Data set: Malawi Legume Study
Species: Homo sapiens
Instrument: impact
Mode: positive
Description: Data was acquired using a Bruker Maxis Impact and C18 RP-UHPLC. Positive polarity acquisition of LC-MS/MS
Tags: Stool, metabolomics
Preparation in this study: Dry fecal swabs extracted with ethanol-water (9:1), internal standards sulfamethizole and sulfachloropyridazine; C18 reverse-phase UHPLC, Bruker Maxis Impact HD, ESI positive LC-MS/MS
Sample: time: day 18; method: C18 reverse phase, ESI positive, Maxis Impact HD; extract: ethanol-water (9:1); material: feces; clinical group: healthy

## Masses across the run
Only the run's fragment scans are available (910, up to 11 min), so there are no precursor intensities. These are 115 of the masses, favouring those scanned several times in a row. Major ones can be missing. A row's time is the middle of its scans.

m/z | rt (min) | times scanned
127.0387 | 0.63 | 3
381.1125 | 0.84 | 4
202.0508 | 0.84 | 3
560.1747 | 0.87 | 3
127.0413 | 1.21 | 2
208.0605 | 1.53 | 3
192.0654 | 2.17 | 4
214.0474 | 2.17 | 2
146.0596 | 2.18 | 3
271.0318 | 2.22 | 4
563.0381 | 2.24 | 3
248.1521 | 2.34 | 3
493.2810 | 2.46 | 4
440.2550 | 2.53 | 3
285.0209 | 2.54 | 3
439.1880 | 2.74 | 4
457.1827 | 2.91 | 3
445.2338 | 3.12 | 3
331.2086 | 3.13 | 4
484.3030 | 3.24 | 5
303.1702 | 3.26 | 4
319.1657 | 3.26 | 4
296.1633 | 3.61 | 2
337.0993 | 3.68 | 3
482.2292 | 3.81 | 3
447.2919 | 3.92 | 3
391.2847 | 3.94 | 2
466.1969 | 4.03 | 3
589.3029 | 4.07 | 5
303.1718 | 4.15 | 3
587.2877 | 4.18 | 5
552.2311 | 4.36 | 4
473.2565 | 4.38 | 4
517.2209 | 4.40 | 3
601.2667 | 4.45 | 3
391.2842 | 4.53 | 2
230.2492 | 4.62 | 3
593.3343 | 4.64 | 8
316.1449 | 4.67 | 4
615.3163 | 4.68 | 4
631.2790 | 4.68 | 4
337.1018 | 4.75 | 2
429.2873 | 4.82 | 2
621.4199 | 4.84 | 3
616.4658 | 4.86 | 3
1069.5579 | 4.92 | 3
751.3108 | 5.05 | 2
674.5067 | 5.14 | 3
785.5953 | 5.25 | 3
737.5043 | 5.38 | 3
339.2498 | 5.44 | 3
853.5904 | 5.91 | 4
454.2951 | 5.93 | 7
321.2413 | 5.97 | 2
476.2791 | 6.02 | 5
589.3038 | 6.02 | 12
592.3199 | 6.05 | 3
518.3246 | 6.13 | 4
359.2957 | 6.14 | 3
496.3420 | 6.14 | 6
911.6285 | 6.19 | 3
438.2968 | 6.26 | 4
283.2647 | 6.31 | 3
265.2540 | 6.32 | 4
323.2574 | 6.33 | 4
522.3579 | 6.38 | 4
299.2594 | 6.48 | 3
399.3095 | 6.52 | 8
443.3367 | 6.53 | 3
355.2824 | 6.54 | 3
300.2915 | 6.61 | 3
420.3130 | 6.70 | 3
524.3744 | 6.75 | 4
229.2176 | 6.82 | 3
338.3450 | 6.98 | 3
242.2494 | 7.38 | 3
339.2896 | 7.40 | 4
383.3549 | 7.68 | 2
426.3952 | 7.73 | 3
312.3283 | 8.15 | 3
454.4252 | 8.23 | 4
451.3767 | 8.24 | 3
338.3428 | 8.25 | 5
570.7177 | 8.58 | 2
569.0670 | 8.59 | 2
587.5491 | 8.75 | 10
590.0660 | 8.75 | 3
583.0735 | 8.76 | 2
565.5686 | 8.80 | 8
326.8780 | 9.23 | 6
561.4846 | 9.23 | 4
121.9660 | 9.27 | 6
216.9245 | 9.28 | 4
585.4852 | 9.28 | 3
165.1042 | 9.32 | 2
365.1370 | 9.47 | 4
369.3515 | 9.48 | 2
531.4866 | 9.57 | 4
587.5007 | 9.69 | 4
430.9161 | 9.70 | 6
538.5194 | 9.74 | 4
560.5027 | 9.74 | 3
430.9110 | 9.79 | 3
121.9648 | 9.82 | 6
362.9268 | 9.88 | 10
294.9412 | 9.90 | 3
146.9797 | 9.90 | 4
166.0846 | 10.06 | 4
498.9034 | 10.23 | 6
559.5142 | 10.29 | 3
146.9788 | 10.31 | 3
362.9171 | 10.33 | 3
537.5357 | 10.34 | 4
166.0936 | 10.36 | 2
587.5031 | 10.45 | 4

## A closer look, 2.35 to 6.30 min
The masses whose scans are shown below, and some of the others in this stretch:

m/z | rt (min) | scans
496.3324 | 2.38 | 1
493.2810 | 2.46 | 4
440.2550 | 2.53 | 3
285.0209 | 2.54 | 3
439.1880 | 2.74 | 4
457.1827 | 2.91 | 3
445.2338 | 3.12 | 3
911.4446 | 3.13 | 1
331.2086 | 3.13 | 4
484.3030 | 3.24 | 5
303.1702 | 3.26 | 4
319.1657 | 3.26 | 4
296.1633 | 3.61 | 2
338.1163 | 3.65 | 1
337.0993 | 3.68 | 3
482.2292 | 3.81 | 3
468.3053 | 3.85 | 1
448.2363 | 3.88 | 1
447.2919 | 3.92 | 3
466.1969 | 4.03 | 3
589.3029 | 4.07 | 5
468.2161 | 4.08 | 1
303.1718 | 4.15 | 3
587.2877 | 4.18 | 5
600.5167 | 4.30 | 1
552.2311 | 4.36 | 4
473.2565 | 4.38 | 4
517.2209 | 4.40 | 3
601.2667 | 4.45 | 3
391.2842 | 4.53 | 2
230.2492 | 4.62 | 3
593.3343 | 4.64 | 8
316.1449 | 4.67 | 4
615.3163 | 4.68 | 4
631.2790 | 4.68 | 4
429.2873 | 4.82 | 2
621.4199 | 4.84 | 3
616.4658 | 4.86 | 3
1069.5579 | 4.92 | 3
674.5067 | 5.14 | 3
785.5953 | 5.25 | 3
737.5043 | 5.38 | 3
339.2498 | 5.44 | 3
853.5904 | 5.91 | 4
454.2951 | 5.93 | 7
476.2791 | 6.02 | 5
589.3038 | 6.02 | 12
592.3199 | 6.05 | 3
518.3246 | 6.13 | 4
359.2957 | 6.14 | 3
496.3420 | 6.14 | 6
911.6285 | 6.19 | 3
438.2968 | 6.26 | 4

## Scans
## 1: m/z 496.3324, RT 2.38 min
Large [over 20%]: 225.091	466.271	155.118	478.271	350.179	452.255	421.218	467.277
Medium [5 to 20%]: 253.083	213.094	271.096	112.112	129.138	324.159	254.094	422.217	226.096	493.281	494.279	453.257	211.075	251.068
By mass alone: 129.138 C7H17N2+, 112.112 C7H14N+. Formula: undetermined. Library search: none.

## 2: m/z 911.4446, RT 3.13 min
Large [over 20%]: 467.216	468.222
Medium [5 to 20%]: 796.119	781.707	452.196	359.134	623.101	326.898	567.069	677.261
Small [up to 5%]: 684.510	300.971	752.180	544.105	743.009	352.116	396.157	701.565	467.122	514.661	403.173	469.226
Best ion formula, uncertain: C48H64N4NaO12+. Another ion of the same compound would help confirm this.

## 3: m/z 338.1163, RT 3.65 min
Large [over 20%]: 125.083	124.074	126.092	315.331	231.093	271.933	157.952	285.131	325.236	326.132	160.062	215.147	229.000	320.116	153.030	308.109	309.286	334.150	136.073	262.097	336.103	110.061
By mass alone: 126.092 C7H12NO+, 110.061 C6H8NO+. Formula: undetermined. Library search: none.

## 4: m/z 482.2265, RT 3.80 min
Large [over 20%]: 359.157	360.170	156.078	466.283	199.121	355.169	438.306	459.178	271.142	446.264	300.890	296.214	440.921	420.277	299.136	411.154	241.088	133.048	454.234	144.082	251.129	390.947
Mass differences fit CO to 454.234. By mass alone: 144.082 C10H10N+. Formula: undetermined. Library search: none.

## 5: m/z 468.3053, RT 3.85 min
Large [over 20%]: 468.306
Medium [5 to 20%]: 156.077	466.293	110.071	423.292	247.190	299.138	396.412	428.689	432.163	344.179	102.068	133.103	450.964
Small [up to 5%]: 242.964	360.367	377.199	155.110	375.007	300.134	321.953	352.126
Best ion formula, uncertain: C27H43NNaO4+. Another ion of the same compound would help confirm this.

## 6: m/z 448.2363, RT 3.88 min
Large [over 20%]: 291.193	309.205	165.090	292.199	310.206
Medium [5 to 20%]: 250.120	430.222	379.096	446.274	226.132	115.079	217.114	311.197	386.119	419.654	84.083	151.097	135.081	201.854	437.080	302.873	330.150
Best ion formula, uncertain: C21H38NO7S+. This scan alone may not settle the call.
Fragment ions:
  330.150 = C19H24NO2S+
  309.205 = C18H29O4+ (C3H9NO3S lost)
  291.193 = C18H27O3+
  165.090 = C10H13O2+
  151.097 = C6H15O4+
  135.081 = C9H11O+

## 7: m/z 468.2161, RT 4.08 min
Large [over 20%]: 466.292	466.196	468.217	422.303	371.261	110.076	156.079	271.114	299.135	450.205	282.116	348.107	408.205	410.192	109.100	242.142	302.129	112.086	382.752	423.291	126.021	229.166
Mass differences fit H2O to 450.205. Formula: undetermined. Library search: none.

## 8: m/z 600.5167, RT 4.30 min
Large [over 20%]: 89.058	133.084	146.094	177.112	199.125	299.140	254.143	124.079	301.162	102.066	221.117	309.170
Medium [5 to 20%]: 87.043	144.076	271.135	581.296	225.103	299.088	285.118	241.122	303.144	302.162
By mass alone: 144.076 C5H10N3O2+, 89.058 C4H9O2+, 87.043 C4H7O2+. Commonly read as 89.058 (polyethylene glycol unit), though other structures fit. Formula: undetermined. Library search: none.

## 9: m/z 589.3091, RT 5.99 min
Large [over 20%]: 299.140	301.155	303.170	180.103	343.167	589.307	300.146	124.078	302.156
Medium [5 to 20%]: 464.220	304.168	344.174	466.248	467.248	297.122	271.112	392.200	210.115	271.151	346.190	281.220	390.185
Formula: undetermined. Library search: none.

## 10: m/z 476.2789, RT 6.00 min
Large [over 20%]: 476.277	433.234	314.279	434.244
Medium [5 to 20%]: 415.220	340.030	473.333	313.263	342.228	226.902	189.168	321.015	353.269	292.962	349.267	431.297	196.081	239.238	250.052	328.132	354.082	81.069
Best ion formula, uncertain: C21H44NNaO7P+. This scan alone may not settle the call.

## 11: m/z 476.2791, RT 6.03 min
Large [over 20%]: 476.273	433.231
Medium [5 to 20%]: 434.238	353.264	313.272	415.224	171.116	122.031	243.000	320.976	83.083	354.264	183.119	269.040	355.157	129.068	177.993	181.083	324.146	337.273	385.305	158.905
A weak lead: LPE 16:0, C21H44NO7P, [M+Na]+. This scan alone may not settle the call.
Fragment ions:
  476.273 = C21H44NNaO7P+ (precursor)
  433.231 = C19H39NaO7P+ (C2H5N lost)
  415.224 = C19H37NaO6P+ (C2H7NO lost)
  353.264 = C19H38NaO4+ (C2H6NO3P lost)
  337.273 = C19H38NaO3+ (C2H6NO4P lost)
  313.272 = C19H37O3+ (C2H7NNaO4P lost)
  181.083 = C8H14NaO3+

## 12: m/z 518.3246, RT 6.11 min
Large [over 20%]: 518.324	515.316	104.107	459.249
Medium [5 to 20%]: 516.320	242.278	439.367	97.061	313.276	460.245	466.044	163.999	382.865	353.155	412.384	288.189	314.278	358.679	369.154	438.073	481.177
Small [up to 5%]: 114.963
Ion formula C24H50NNaO7P+; adduct and structure open. This scan alone may not settle the call.

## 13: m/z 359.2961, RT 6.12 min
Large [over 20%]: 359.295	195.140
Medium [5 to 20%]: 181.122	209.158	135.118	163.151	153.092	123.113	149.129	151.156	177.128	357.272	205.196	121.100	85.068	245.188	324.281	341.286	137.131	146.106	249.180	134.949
Best ion formula, uncertain: C24H39O2+.

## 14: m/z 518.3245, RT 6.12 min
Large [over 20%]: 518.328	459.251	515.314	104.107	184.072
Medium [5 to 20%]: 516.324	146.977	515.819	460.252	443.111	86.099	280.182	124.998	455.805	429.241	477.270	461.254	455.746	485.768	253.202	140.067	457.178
Mass differences fit C3H9N to 459.251. By mass alone: 104.107 C5H14NO+. Commonly read as 104.107 (choline), though other structures fit. Formula: undetermined. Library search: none.

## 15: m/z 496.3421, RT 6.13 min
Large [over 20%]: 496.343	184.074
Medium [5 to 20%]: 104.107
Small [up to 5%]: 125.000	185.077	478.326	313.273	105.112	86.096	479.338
Level 3: LPC 16:0 | C24H50NO7P | [M+H]+.
Fragment ions:
  496.343 = C24H51NO7P+ (precursor)
  478.326 = C24H49NO6P+ (H2O lost)
  313.273 = C19H37O3+ (C5H14NO4P lost)
  184.074 = C5H15NO4P+
  125.000 = C2H6O4P+
  104.107 = C5H14NO+

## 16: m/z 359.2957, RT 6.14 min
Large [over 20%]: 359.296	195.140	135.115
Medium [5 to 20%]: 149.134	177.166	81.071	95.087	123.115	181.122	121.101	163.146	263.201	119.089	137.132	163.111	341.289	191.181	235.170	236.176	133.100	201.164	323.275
Ion formula C24H39O2+; adduct and structure open.

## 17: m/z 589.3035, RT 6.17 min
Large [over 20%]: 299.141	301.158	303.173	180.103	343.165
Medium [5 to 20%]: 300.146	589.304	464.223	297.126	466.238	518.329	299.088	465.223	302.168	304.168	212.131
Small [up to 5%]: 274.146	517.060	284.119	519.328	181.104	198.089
[M+H]+ of C33H40N4O6; a weak lead is C=CC1=C(C)C(Cc2[nH]c(Cc3[nH]c(C=C4NC(=O)C(C)=C4CC)c(C)c3CCC(=O)O)c(CCC(=O)O)c2C)NC1=O or something close to it. Class: Tetrapyrroles and derivatives.
Fragment ions:
  589.304 = C33H41N4O6+ (precursor)
  466.238 = C31H32NO3+ (C2H9N3O3 lost)
  464.223 = C31H30NO3+
  343.165 = C19H23N2O4+
  301.158 = C22H21O+
  299.141 = C17H19N2O3+
  284.119 = C19H14N3+
  180.103 = C10H14NO2+

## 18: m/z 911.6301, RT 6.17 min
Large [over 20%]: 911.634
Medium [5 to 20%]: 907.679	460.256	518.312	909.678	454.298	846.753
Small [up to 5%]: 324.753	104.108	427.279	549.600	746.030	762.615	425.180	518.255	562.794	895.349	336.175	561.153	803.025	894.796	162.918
Best ion formula, uncertain: C45H92NaO16+. Another ion of the same compound would help confirm this.

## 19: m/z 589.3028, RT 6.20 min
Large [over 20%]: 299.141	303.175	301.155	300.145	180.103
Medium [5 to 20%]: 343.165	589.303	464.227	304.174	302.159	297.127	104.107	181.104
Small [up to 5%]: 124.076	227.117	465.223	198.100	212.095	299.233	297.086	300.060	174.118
[M+H]+ of C33H40N4O6; a weak lead is C=CC1=C(C)C(Cc2[nH]c(Cc3[nH]c(C=C4NC(=O)C(C)=C4CC)c(C)c3CCC(=O)O)c(CCC(=O)O)c2C)NC1=O or something close to it. Class: Tetrapyrroles and derivatives.
Fragment ions:
  589.303 = C33H41N4O6+ (precursor)
  343.165 = C19H23N2O4+
  303.175 = C22H23O+
  301.155 = C17H21N2O3+
  297.127 = C22H17O+
  180.103 = C10H14NO2+
  124.076 = C7H10NO+
  104.107 = C5H14NO+

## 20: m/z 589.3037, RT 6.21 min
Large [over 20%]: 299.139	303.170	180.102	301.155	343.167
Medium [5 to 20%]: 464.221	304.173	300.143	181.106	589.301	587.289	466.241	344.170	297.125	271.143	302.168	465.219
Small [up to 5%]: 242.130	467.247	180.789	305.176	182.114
[M+H]+ of C33H40N4O6; a weak lead is C=CC1=C(C)C(Cc2[nH]c(Cc3[nH]c(C=C4NC(=O)C(C)=C4CC)c(C)c3CCC(=O)O)c(CCC(=O)O)c2C)NC1=O or something close to it. Class: Tetrapyrroles and derivatives.
Fragment ions:
  589.301 = C33H41N4O6+ (precursor)
  466.241 = C31H32NO3+ (C2H9N3O3 lost)
  465.219 = C30H29N2O3+
  303.170 = C17H23N2O3+
  301.155 = C17H21N2O3+
  299.139 = C17H19N2O3+
  297.125 = C17H17N2O3+
  271.143 = C16H19N2O2+
  242.130 = C14H16N3O+
  180.102 = C10H14NO2+

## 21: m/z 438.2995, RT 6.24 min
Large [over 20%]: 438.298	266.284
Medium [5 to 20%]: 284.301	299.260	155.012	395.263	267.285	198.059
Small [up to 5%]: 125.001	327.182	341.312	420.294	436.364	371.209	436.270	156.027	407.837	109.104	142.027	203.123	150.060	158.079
Ion formula C21H45NO6P+; adduct and structure open. This scan alone may not settle the call.

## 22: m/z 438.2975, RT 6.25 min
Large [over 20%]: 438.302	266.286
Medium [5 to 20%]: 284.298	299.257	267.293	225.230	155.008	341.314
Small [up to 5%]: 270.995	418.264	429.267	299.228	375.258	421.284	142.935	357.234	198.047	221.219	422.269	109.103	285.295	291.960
Ion formula C21H45NO6P+; adduct and structure open.

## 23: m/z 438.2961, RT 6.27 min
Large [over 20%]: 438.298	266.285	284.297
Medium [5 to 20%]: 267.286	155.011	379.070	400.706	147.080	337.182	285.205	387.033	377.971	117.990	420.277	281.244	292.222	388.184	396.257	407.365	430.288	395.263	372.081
A weak lead: LPE O-16:1, C21H44NO6P, [M+H]+.

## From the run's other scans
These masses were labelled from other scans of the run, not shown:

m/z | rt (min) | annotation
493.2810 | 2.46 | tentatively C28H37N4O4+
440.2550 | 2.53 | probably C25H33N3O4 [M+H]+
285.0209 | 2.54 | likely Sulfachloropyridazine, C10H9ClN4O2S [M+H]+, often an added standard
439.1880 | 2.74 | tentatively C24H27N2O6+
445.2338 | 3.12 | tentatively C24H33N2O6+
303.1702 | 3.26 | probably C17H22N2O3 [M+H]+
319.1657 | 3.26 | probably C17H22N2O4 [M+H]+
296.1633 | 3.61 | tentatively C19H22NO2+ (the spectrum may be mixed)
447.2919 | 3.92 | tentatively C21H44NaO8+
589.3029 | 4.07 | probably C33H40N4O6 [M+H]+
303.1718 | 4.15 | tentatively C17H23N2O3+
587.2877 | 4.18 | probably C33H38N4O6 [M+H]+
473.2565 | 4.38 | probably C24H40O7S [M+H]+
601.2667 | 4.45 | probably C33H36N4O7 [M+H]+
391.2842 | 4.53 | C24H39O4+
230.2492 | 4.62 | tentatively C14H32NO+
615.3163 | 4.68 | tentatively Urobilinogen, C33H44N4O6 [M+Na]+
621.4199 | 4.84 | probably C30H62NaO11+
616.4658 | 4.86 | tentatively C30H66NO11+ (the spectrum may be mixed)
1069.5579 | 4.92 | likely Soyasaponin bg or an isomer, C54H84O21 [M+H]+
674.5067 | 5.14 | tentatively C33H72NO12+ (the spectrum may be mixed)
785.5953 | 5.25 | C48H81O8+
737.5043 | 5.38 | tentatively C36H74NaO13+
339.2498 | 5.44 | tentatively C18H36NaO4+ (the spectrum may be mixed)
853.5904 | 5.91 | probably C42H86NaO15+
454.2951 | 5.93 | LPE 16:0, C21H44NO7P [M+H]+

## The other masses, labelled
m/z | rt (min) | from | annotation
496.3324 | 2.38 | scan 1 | unknown
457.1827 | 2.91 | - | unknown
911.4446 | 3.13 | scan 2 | tentatively C48H64N4NaO12+
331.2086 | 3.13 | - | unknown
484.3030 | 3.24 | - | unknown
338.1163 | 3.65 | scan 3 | unknown
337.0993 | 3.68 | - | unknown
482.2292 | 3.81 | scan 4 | unknown
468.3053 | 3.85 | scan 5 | tentatively C27H43NNaO4+
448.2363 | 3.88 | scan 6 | tentatively C21H38NO7S+
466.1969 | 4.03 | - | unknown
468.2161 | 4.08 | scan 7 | unknown
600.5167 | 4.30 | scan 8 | unknown
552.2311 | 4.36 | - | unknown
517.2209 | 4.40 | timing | probably [M+2Na-H]+ of the molecule that gives 473.2565 (C24H40O7S)
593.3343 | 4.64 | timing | probably [M+H]+ of the molecule that gives 615.3163 (tentatively Urobilinogen)
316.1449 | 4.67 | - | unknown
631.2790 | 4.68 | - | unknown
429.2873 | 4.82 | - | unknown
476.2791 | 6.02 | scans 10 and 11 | tentatively LPE 16:0, C21H44NO7P [M+Na]+
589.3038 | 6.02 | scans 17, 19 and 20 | tentatively C=CC1=C(C)C(Cc2[nH]c(Cc3[nH]c(C=C4NC(=O)C(C)=C4CC)c(C)c3CCC(=O)O)c(CCC(=O)O)c2C)NC1=O or an isomer, C33H40N4O6 [M+H]+
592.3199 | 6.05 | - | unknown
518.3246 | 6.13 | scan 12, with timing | probably [M+Na]+ of the molecule that gives 496.3420 (LPC 16:0)
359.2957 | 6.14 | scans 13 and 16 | tentatively C24H39O2+
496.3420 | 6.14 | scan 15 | LPC 16:0, C24H50NO7P [M+H]+
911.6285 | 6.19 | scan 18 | tentatively C45H92NaO16+
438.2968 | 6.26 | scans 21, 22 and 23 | tentatively LPE O-16:1, C21H44NO6P [M+H]+

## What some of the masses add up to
- At 4.38 min, 2 masses probably come from one molecule, C24H40O7S: 473.2565 [M+H]+ and 517.2209 [M+2Na-H]+.
- At 4.68 min, 2 masses probably come from one molecule, tentatively Urobilinogen (C33H44N4O6): 615.3163 [M+Na]+ and 593.3343 [M+H]+.
- At 6.14 min, 2 masses probably come from one molecule, LPC 16:0 (C24H50NO7P): 496.3420 [M+H]+ and 518.3246 [M+Na]+.